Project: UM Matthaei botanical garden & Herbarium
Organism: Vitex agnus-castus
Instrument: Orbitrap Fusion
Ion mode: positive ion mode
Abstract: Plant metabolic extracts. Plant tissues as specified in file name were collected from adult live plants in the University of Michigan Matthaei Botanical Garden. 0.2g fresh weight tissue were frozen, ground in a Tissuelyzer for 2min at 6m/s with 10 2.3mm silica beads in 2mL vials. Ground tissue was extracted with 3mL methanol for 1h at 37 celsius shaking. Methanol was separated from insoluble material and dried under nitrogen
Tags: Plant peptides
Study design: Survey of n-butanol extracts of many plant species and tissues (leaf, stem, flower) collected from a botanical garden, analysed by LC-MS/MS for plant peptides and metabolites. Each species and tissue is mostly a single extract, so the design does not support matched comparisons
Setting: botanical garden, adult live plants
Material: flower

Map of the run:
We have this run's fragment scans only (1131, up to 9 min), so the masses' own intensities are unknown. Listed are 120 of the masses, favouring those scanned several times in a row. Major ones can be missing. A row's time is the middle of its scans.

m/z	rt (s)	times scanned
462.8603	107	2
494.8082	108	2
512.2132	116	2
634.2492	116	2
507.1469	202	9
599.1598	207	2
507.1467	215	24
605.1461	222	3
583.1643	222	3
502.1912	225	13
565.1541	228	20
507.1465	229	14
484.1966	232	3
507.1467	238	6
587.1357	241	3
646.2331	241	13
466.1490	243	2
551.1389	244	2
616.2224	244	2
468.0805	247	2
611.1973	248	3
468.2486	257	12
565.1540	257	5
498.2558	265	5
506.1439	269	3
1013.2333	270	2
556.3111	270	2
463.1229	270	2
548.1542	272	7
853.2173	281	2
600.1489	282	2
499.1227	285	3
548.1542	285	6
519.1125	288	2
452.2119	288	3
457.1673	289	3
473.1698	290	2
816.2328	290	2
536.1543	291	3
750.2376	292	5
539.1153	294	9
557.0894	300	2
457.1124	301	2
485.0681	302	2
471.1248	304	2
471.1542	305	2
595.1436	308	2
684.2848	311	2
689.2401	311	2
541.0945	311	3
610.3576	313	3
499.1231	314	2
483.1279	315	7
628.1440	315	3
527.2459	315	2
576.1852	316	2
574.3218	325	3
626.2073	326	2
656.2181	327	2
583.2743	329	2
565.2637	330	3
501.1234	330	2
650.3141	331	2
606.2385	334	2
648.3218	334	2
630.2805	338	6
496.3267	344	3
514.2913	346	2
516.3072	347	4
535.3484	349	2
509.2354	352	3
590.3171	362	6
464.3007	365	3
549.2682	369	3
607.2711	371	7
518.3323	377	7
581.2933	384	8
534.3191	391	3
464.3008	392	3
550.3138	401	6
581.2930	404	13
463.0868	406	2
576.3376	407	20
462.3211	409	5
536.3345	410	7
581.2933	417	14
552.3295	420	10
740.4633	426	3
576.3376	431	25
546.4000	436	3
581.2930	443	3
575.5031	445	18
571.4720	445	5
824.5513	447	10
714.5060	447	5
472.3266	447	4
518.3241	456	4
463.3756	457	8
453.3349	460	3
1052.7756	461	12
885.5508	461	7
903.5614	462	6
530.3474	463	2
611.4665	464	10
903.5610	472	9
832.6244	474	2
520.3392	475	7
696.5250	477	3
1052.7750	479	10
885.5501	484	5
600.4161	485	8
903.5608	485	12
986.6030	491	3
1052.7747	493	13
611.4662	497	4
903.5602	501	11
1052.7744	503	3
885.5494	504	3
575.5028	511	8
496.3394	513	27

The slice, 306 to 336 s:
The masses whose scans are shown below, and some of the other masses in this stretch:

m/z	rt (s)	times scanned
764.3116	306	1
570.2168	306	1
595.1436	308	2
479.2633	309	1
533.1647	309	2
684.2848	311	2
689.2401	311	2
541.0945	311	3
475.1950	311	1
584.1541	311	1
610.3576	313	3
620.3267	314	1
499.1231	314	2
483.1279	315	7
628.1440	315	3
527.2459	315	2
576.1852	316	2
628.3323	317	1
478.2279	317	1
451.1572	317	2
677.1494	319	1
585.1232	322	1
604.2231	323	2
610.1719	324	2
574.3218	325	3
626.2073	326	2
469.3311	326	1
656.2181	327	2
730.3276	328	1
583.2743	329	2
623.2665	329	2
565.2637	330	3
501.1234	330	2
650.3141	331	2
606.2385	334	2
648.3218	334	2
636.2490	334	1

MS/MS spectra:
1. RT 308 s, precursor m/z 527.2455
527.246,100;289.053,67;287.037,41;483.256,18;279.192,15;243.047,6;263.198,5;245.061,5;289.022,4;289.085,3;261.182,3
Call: C24H40NaO11+; most likely C24H40O11 as [M+Na]+. No structure assigned. Estimated probability 0.89.
Annotated peaks: 527.246 = C24H40NaO11+ precursor; 483.256 = C23H40NaO9+ loss of CO2; 289.053 = C9H14NaO9+; 287.037 = C9H12NaO9+; 279.192 = C15H28NaO3+; 263.198 = C15H28NaO2+; 261.182 = C15H26NaO2+; 243.047 = C8H12NaO7+

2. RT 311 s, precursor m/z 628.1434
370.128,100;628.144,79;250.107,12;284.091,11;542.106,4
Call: Formula candidates: C26H31NO15P+ 0.12.

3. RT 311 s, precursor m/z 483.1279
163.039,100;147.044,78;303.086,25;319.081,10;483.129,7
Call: The ion is C25H23O10+. Estimated probability 1.00.
Annotated peaks: 483.129 = C25H23O10+ precursor; 319.081 = C16H15O7+; 303.086 = C16H15O6+; 163.039 = C9H7O3+; 147.044 = C9H7O2+

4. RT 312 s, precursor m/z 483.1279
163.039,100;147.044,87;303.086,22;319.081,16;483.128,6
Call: The ion is C25H23O10+. Estimated probability 1.00.
Annotated peaks: 483.128 = C25H23O10+ precursor; 319.081 = C16H15O7+; 303.086 = C16H15O6+; 163.039 = C9H7O3+; 147.044 = C9H7O2+

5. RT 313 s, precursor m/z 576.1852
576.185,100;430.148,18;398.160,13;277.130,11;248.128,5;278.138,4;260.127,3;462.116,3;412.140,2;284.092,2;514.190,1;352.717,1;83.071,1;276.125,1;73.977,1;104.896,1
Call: Formula candidates: C29H29F3NO8+ 0.10.

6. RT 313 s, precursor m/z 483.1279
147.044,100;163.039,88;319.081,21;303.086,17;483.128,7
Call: The ion is C25H23O10+. Estimated probability 1.00.
Annotated peaks: 483.128 = C25H23O10+ precursor; 319.081 = C16H15O7+; 303.086 = C16H15O6+; 163.039 = C9H7O3+; 147.044 = C9H7O2+

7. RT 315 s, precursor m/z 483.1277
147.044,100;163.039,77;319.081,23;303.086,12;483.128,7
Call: The ion is C25H23O10+. Estimated probability 1.00.
Annotated peaks: 483.128 = C25H23O10+ precursor; 319.081 = C16H15O7+; 303.086 = C16H15O6+; 163.039 = C9H7O3+; 147.044 = C9H7O2+

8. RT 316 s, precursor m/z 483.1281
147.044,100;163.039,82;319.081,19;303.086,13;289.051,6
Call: The ion is C25H23O10+. Estimated probability 1.00.
Annotated peaks: 319.081 = C16H15O7+; 303.086 = C16H15O6+; 163.039 = C9H7O3+; 147.044 = C9H7O2+

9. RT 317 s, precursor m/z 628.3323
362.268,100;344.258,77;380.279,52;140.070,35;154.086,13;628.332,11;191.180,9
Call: The ion is C31H50NO12+. A better scan would help confirm this. Estimated probability 0.91.
Annotated peaks: 628.332 = C31H50NO12+ precursor; 380.279 = C22H38NO4+; 362.268 = C22H36NO3+; 344.258 = C22H34NO2+; 191.180 = C14H23+; 154.086 = C8H12NO2+

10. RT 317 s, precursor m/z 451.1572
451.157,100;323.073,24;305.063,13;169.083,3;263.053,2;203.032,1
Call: C20H28NaO10+; most likely C20H28O10 as [M+Na]+. No structure assigned. Estimated probability 0.91.
Annotated peaks: 451.157 = C20H28NaO10+ precursor; 323.073 = C13H16NaO8+; 305.063 = C13H14NaO7+; 263.053 = C11H12NaO6+; 203.032 = C9H8NaO4+; 169.083 = C7H14NaO3+

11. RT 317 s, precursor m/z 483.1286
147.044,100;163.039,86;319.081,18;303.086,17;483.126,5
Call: The ion is C25H23O10+. Estimated probability 1.00.
Annotated peaks: 483.126 = C25H23O10+ precursor; 319.081 = C16H15O7+; 303.086 = C16H15O6+; 163.039 = C9H7O3+; 147.044 = C9H7O2+

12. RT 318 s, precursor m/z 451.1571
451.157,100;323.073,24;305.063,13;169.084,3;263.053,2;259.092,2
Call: C20H28NaO10+; most likely C20H28O10 as [M+Na]+. No structure assigned. Estimated probability 0.91.
Annotated peaks: 451.157 = C20H28NaO10+ precursor; 323.073 = C13H16NaO8+; 305.063 = C13H14NaO7+; 263.053 = C11H12NaO6+; 169.084 = C7H14NaO3+

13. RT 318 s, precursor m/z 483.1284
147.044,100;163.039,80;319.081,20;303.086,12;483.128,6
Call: The ion is C25H23O10+. Estimated probability 1.00.
Annotated peaks: 483.128 = C25H23O10+ precursor; 319.081 = C16H15O7+; 303.086 = C16H15O6+; 163.039 = C9H7O3+; 147.044 = C9H7O2+

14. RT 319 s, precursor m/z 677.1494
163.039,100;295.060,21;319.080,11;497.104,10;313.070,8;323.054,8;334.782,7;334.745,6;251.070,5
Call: Ion formula probably C34H29O15+. Estimated probability 0.73.
Annotated peaks: 497.104 = C32H17O6+; 323.054 = C18H11O6+; 319.080 = C16H15O7+; 313.070 = C17H13O6+; 295.060 = C17H11O5+; 251.070 = C16H11O3+; 163.039 = C9H7O3+

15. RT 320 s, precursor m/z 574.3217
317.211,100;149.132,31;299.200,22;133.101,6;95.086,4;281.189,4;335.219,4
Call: C28H48NO11+; most likely C28H44O11 as [M+NH4]+. No structure assigned. Estimated probability 0.97.
Annotated peaks: 317.211 = C20H29O3+; 299.200 = C20H27O2+; 281.189 = C20H25O+; 149.132 = C11H17+; 133.101 = C10H13+; 95.086 = C7H11+

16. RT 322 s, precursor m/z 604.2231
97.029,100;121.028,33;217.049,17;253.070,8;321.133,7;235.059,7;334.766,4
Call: Formula candidates: C26H38NO15+ 0.79. If right, neutral C26H34O15, [M+NH4]+. Assuming C26H38NO15+: assigned product ions: 321.133 C17H21O6+, 253.070 C12H13O6+, 235.059 C12H11O5+, 217.049 C12H9O4+, 121.028 C7H5O2+, 97.029 C5H5O2+.

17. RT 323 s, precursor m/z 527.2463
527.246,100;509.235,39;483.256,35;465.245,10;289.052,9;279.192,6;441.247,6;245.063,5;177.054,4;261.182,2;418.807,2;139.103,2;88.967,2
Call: C24H40NaO11+; most likely C24H40O11 as [M+Na]+. No structure assigned. Estimated probability 0.73.
Annotated peaks: 527.246 = C24H40NaO11+ precursor; 509.235 = C24H38NaO10+ loss of H2O; 483.256 = C23H40NaO9+ loss of CO2; 465.245 = C23H38NaO8+ loss of CH2O3; 441.247 = C21H38NaO8+ loss of C3H2O3; 289.052 = C9H14NaO9+; 279.192 = C15H28NaO3+; 261.182 = C15H26NaO2+; 245.063 = C8H14NaO7+; 177.054 = C10H9O3+

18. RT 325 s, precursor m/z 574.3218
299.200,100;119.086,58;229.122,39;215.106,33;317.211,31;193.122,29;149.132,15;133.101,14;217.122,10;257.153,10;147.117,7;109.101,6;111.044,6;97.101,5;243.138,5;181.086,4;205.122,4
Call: C28H48NO11+; most likely C28H44O11 as [M+NH4]+. No structure assigned. Estimated probability 0.99.
Annotated peaks: 317.211 = C20H29O3+; 299.200 = C20H27O2+; 257.153 = C17H21O2+; 243.138 = C16H19O2+; 229.122 = C15H17O2+; 217.122 = C14H17O2+; 215.106 = C14H15O2+; 205.122 = C13H17O2+; 193.122 = C12H17O2+; 181.086 = C10H13O3+; 149.132 = C11H17+; 147.117 = C11H15+; 133.101 = C10H13+; 119.086 = C9H11+; 111.044 = C6H7O2+; 109.101 = C8H13+; 97.101 = C7H13+
Structure candidates for C28H44O11 [M+NH4]+, most likely first: 12% CC(=O)OC1CC(C)C(O)(CCC2=CCOC2=O)C2(C)CCC(OC3OC(CO)C(O)C(O)C3O)C(C)(C)C12; 88% not listed

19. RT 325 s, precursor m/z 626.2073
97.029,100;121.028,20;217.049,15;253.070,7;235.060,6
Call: C28H36NO15+; most likely C28H32O15 as [M+NH4]+. No structure assigned. Estimated probability 0.99.
Annotated peaks: 253.070 = C12H13O6+; 235.060 = C12H11O5+; 217.049 = C12H9O4+; 121.028 = C7H5O2+; 97.029 = C5H5O2+
Structure candidates for C28H32O15 [M+NH4]+, most likely first: 15% O=C(O)CC(=O)OCC1OC(OCc2ccccc2)C(OC2OCC(O)(COC(=O)c3ccc(O)cc3)C2O)C(O)C1O (in silico); 85% not listed

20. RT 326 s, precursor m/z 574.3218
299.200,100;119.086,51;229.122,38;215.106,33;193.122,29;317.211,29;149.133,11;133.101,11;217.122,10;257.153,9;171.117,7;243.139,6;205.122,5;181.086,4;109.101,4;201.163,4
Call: C28H48NO11+; most likely C28H44O11 as [M+NH4]+. No structure assigned. Estimated probability 0.99.
Annotated peaks: 317.211 = C20H29O3+; 299.200 = C20H27O2+; 257.153 = C17H21O2+; 243.139 = C16H19O2+; 229.122 = C15H17O2+; 217.122 = C14H17O2+; 215.106 = C14H15O2+; 205.122 = C13H17O2+; 201.163 = C15H21+; 193.122 = C12H17O2+; 181.086 = C10H13O3+; 171.117 = C13H15+; 149.133 = C11H17+; 133.101 = C10H13+; 119.086 = C9H11+; 109.101 = C8H13+
Structure candidates for C28H44O11 [M+NH4]+, most likely first: 12% CC(=O)OC1CC(C)C(O)(CCC2=CCOC2=O)C2(C)CCC(OC3OC(CO)C(O)C(O)C3O)C(C)(C)C12; 88% not listed

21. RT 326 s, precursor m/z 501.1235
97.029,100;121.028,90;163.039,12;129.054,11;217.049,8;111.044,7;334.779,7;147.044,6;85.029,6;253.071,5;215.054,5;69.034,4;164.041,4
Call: Level 4: C21H25O14+.
Annotated peaks: 253.071 = C12H13O6+; 217.049 = C12H9O4+; 215.054 = C9H11O6+; 163.039 = C9H7O3+; 147.044 = C9H7O2+; 129.054 = C6H9O3+; 121.028 = C7H5O2+; 111.044 = C6H7O2+; 97.029 = C5H5O2+; 85.029 = C4H5O2+; 69.034 = C4H5O+

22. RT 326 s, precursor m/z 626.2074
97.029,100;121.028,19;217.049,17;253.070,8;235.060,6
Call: C28H36NO15+; most likely C28H32O15 as [M+NH4]+. No structure assigned. Estimated probability 0.99.
Annotated peaks: 253.070 = C12H13O6+; 235.060 = C12H11O5+; 217.049 = C12H9O4+; 121.028 = C7H5O2+; 97.029 = C5H5O2+
Structure candidates for C28H32O15 [M+NH4]+, most likely first: 15% O=C(O)CC(=O)OCC1OC(OCc2ccccc2)C(OC2OCC(O)(COC(=O)c3ccc(O)cc3)C2O)C(O)C1O (in silico); 85% not listed

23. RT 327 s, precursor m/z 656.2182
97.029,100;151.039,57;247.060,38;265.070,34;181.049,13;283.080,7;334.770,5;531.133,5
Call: C29H38NO16+; most likely C29H34O16 as [M+NH4]+. No structure assigned. Estimated probability 0.93. Likely class: Tannins.
Annotated peaks: 531.133 = C22H27O15+; 283.080 = C13H15O7+; 265.070 = C13H13O6+; 247.060 = C13H11O5+; 181.049 = C9H9O4+; 151.039 = C8H7O3+; 97.029 = C5H5O2+

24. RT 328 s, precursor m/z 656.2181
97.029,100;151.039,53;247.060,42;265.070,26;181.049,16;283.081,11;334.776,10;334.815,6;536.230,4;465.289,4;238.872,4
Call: C29H38NO16+; most likely C29H34O16 as [M+NH4]+. No structure assigned. Estimated probability 0.92. Likely class: Tannins.
Annotated peaks: 283.081 = C13H15O7+; 265.070 = C13H13O6+; 247.060 = C13H11O5+; 181.049 = C9H9O4+; 151.039 = C8H7O3+; 97.029 = C5H5O2+

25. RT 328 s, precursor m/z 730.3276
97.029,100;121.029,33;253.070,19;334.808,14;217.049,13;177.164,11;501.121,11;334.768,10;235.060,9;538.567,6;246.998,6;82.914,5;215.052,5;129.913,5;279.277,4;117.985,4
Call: Ion formula probably C34H52NO16+. Estimated probability 0.64.
Annotated peaks: 253.070 = C12H13O6+; 235.060 = C12H11O5+; 217.049 = C12H9O4+; 177.164 = C13H21+; 121.029 = C7H5O2+; 97.029 = C5H5O2+

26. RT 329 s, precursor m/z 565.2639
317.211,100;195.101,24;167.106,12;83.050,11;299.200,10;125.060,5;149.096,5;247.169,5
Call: C29H41O11+; most likely C29H40O11 as [M+H]+. No structure assigned. Estimated probability 0.89. Likely class: Prenol lipids.
Annotated peaks: 317.211 = C20H29O3+; 299.200 = C20H27O2+; 247.169 = C16H23O2+; 195.101 = C11H15O3+; 167.106 = C10H15O2+; 149.096 = C10H13O+; 125.060 = C7H9O2+; 83.050 = C5H7O+

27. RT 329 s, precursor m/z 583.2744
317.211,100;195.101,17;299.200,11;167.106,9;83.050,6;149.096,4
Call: Ion formula probably C29H43O12+. Estimated probability 0.65.
Annotated peaks: 317.211 = C20H29O3+; 299.200 = C20H27O2+; 195.101 = C11H15O3+; 167.106 = C10H15O2+; 149.096 = C10H13O+; 83.050 = C5H7O+

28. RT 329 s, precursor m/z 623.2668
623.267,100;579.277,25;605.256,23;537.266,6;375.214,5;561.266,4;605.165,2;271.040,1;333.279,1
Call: Ion formula probably C29H44NaO13+. Estimated probability 0.77.
Annotated peaks: 623.267 = C29H44NaO13+ precursor; 605.256 = C29H42NaO12+ loss of H2O; 579.277 = C28H44NaO11+ loss of CO2; 561.266 = C28H42NaO10+ loss of CH2O3; 537.266 = C26H42NaO10+ loss of C3H2O3; 375.214 = C20H32NaO5+; 333.279 = C22H37O2+

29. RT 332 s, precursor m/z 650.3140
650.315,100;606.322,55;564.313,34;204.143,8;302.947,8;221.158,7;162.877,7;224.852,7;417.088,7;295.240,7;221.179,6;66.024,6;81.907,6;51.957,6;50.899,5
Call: Ion formula probably C31H49NNaO12+. Another ion of the same compound would help confirm this. Estimated probability 0.58.
Annotated peaks: 650.315 = C31H49NNaO12+ precursor; 606.322 = C30H49NNaO10+ loss of CO2; 564.313 = C28H47NNaO9+ loss of C3H2O3; 417.088 = C14H20NNaO12+•

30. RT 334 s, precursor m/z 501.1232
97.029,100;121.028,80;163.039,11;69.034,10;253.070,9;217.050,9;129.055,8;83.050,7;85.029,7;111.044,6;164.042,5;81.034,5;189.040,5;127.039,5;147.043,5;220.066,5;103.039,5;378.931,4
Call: Low-mass fragments fit 129.055 C6H9O3+, 97.029 C5H5O2+, 85.029 C4H5O2+, 83.050 C5H7O+, 81.034 C5H5O+, 69.034 C4H5O+. Formula candidates: C15H26N4O13P+ 0.33.

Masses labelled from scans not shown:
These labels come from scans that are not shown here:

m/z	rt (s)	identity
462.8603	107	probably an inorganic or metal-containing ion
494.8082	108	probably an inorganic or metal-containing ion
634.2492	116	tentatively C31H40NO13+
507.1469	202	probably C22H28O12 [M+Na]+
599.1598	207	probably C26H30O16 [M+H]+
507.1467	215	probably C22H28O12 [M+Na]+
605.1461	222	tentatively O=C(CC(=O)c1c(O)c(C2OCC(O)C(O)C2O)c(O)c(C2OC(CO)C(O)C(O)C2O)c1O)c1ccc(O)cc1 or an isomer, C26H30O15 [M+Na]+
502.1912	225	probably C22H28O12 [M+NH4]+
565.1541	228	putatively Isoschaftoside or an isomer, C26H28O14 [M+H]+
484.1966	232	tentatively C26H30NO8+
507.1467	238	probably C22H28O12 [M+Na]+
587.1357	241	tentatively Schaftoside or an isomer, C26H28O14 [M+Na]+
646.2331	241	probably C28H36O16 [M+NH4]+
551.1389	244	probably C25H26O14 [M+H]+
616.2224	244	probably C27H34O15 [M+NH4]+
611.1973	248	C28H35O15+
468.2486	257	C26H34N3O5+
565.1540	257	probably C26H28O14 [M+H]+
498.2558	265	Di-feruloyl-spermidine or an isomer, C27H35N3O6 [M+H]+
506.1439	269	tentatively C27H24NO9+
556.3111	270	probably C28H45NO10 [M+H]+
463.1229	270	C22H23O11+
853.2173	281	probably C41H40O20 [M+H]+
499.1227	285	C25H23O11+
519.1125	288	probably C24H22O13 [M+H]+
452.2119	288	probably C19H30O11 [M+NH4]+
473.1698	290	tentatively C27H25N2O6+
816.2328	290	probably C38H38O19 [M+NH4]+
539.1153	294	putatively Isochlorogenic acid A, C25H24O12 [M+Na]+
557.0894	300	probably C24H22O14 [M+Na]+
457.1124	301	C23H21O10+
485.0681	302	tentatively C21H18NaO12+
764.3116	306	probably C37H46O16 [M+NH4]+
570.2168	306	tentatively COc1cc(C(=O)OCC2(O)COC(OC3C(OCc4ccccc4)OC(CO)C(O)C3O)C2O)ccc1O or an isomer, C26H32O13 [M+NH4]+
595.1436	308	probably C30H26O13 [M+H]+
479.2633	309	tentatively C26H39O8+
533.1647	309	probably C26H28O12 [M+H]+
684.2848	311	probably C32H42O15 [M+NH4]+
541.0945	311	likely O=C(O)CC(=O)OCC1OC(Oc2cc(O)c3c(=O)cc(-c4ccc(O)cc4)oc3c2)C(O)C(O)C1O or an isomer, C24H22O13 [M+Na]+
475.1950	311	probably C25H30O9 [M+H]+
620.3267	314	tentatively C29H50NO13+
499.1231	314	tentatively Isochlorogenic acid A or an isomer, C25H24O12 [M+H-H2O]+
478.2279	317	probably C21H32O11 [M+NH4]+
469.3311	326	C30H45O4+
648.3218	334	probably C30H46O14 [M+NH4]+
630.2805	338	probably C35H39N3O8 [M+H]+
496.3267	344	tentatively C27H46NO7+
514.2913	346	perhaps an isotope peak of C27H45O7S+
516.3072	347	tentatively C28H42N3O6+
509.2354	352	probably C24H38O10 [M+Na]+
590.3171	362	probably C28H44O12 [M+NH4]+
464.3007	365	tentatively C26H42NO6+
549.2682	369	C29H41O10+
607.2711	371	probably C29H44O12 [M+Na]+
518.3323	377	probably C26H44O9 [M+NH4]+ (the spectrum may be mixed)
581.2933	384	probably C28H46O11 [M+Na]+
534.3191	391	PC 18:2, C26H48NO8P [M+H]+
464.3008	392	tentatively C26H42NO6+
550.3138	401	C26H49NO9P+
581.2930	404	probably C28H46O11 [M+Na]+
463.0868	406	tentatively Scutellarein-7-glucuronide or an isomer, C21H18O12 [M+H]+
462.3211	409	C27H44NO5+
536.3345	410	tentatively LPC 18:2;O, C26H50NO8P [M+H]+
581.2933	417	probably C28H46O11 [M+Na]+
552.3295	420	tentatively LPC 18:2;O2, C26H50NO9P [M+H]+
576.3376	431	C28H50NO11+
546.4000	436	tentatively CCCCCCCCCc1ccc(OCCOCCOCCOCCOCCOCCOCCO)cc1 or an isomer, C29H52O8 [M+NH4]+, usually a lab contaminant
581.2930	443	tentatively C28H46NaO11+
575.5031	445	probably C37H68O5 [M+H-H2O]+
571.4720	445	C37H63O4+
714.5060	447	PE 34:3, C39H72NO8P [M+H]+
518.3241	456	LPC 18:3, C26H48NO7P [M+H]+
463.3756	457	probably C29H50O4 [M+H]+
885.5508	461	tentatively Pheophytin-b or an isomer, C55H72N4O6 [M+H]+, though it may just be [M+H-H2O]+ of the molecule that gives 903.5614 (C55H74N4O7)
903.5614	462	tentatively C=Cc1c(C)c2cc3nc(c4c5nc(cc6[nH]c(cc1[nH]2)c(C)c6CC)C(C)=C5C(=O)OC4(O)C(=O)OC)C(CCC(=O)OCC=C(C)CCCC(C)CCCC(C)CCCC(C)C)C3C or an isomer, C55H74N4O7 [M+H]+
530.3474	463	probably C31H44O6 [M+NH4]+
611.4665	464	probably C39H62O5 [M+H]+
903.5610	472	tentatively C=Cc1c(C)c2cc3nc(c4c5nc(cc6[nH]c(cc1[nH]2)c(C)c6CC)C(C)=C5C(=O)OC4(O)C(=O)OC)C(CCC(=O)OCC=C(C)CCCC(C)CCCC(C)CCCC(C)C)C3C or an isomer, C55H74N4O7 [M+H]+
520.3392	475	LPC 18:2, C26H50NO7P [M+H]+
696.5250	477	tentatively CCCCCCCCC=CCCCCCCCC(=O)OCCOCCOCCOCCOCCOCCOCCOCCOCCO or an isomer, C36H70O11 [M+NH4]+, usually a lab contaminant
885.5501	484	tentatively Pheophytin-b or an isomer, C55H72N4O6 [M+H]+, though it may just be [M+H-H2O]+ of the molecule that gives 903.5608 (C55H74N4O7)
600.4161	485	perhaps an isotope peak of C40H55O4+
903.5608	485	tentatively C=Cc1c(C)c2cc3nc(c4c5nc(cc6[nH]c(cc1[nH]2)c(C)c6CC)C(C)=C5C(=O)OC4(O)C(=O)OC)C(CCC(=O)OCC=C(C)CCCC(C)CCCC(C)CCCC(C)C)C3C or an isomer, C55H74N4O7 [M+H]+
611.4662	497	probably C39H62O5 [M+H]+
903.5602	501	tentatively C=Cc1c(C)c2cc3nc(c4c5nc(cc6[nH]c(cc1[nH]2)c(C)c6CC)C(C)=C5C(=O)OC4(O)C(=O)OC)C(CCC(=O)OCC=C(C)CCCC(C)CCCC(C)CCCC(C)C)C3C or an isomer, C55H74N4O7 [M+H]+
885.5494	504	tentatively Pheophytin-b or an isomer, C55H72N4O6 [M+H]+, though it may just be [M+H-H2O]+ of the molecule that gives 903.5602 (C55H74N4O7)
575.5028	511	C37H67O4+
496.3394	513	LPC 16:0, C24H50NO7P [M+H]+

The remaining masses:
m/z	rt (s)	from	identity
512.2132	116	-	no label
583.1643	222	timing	probably [M+H]+ of the molecule that gives 605.1461 (C26H30O15)
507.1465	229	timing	probably [M+Na]+ of the molecule that gives 502.1912 (C22H28O12)
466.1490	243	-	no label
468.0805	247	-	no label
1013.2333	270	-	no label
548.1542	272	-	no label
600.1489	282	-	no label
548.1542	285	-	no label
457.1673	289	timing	probably [M+Na]+ of the molecule that gives 452.2119 (C19H30O11)
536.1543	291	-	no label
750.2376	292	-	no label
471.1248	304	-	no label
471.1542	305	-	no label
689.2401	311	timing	probably [M+Na]+ of the molecule that gives 684.2848 (C32H42O15)
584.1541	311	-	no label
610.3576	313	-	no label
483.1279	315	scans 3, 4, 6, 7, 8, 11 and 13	C25H23O10+
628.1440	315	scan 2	no label
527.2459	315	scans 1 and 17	probably C24H40O11 [M+Na]+
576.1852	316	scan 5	no label
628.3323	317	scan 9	probably C31H50NO12+
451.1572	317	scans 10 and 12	probably C20H28O10 [M+Na]+
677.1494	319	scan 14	tentatively C34H29O15+
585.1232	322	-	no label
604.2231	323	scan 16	no label
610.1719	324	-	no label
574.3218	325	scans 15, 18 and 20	probably C28H44O11 [M+NH4]+
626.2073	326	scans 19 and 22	probably C28H32O15 [M+NH4]+
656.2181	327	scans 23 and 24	probably C29H34O16 [M+NH4]+
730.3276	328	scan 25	tentatively C34H52NO16+
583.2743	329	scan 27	tentatively C29H43O12+
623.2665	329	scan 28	tentatively C29H44NaO13+
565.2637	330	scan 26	probably C29H40O11 [M+H]+
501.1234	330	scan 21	C21H25O14+
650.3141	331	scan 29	tentatively C31H49NNaO12+
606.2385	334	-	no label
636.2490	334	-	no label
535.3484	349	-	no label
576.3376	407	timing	probably [M+NH4]+ of the molecule that gives 581.2930 (C28H46O11)
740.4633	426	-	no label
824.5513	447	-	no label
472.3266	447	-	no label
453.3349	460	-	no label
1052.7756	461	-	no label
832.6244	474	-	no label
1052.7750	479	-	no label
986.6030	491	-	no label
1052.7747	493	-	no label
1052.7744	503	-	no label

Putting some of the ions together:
- At 222 s, 2 masses probably come from one molecule, tentatively O=C(CC(=O)c1c(O)c(C2OCC(O)C(O)C2O)c(O)c(C2OC(CO)C(O)C(O)C2O)c1O)c1ccc(O)cc1 or an isomer (C26H30O15): 605.1461 [M+Na]+ and 583.1643 [M+H]+.
- At 225 s, 2 masses probably come from one molecule, C22H28O12: 502.1912 [M+NH4]+ and 507.1465 [M+Na]+.
- At 288 s, 2 masses probably come from one molecule, C19H30O11: 452.2119 [M+NH4]+ and 457.1673 [M+Na]+.
- At 311 s, 2 masses probably come from one molecule, C32H42O15: 684.2848 [M+NH4]+ and 689.2401 [M+Na]+.
- At 404 s, 2 masses probably come from one molecule, C28H46O11: 581.2930 [M+Na]+ and 576.3376 [M+NH4]+.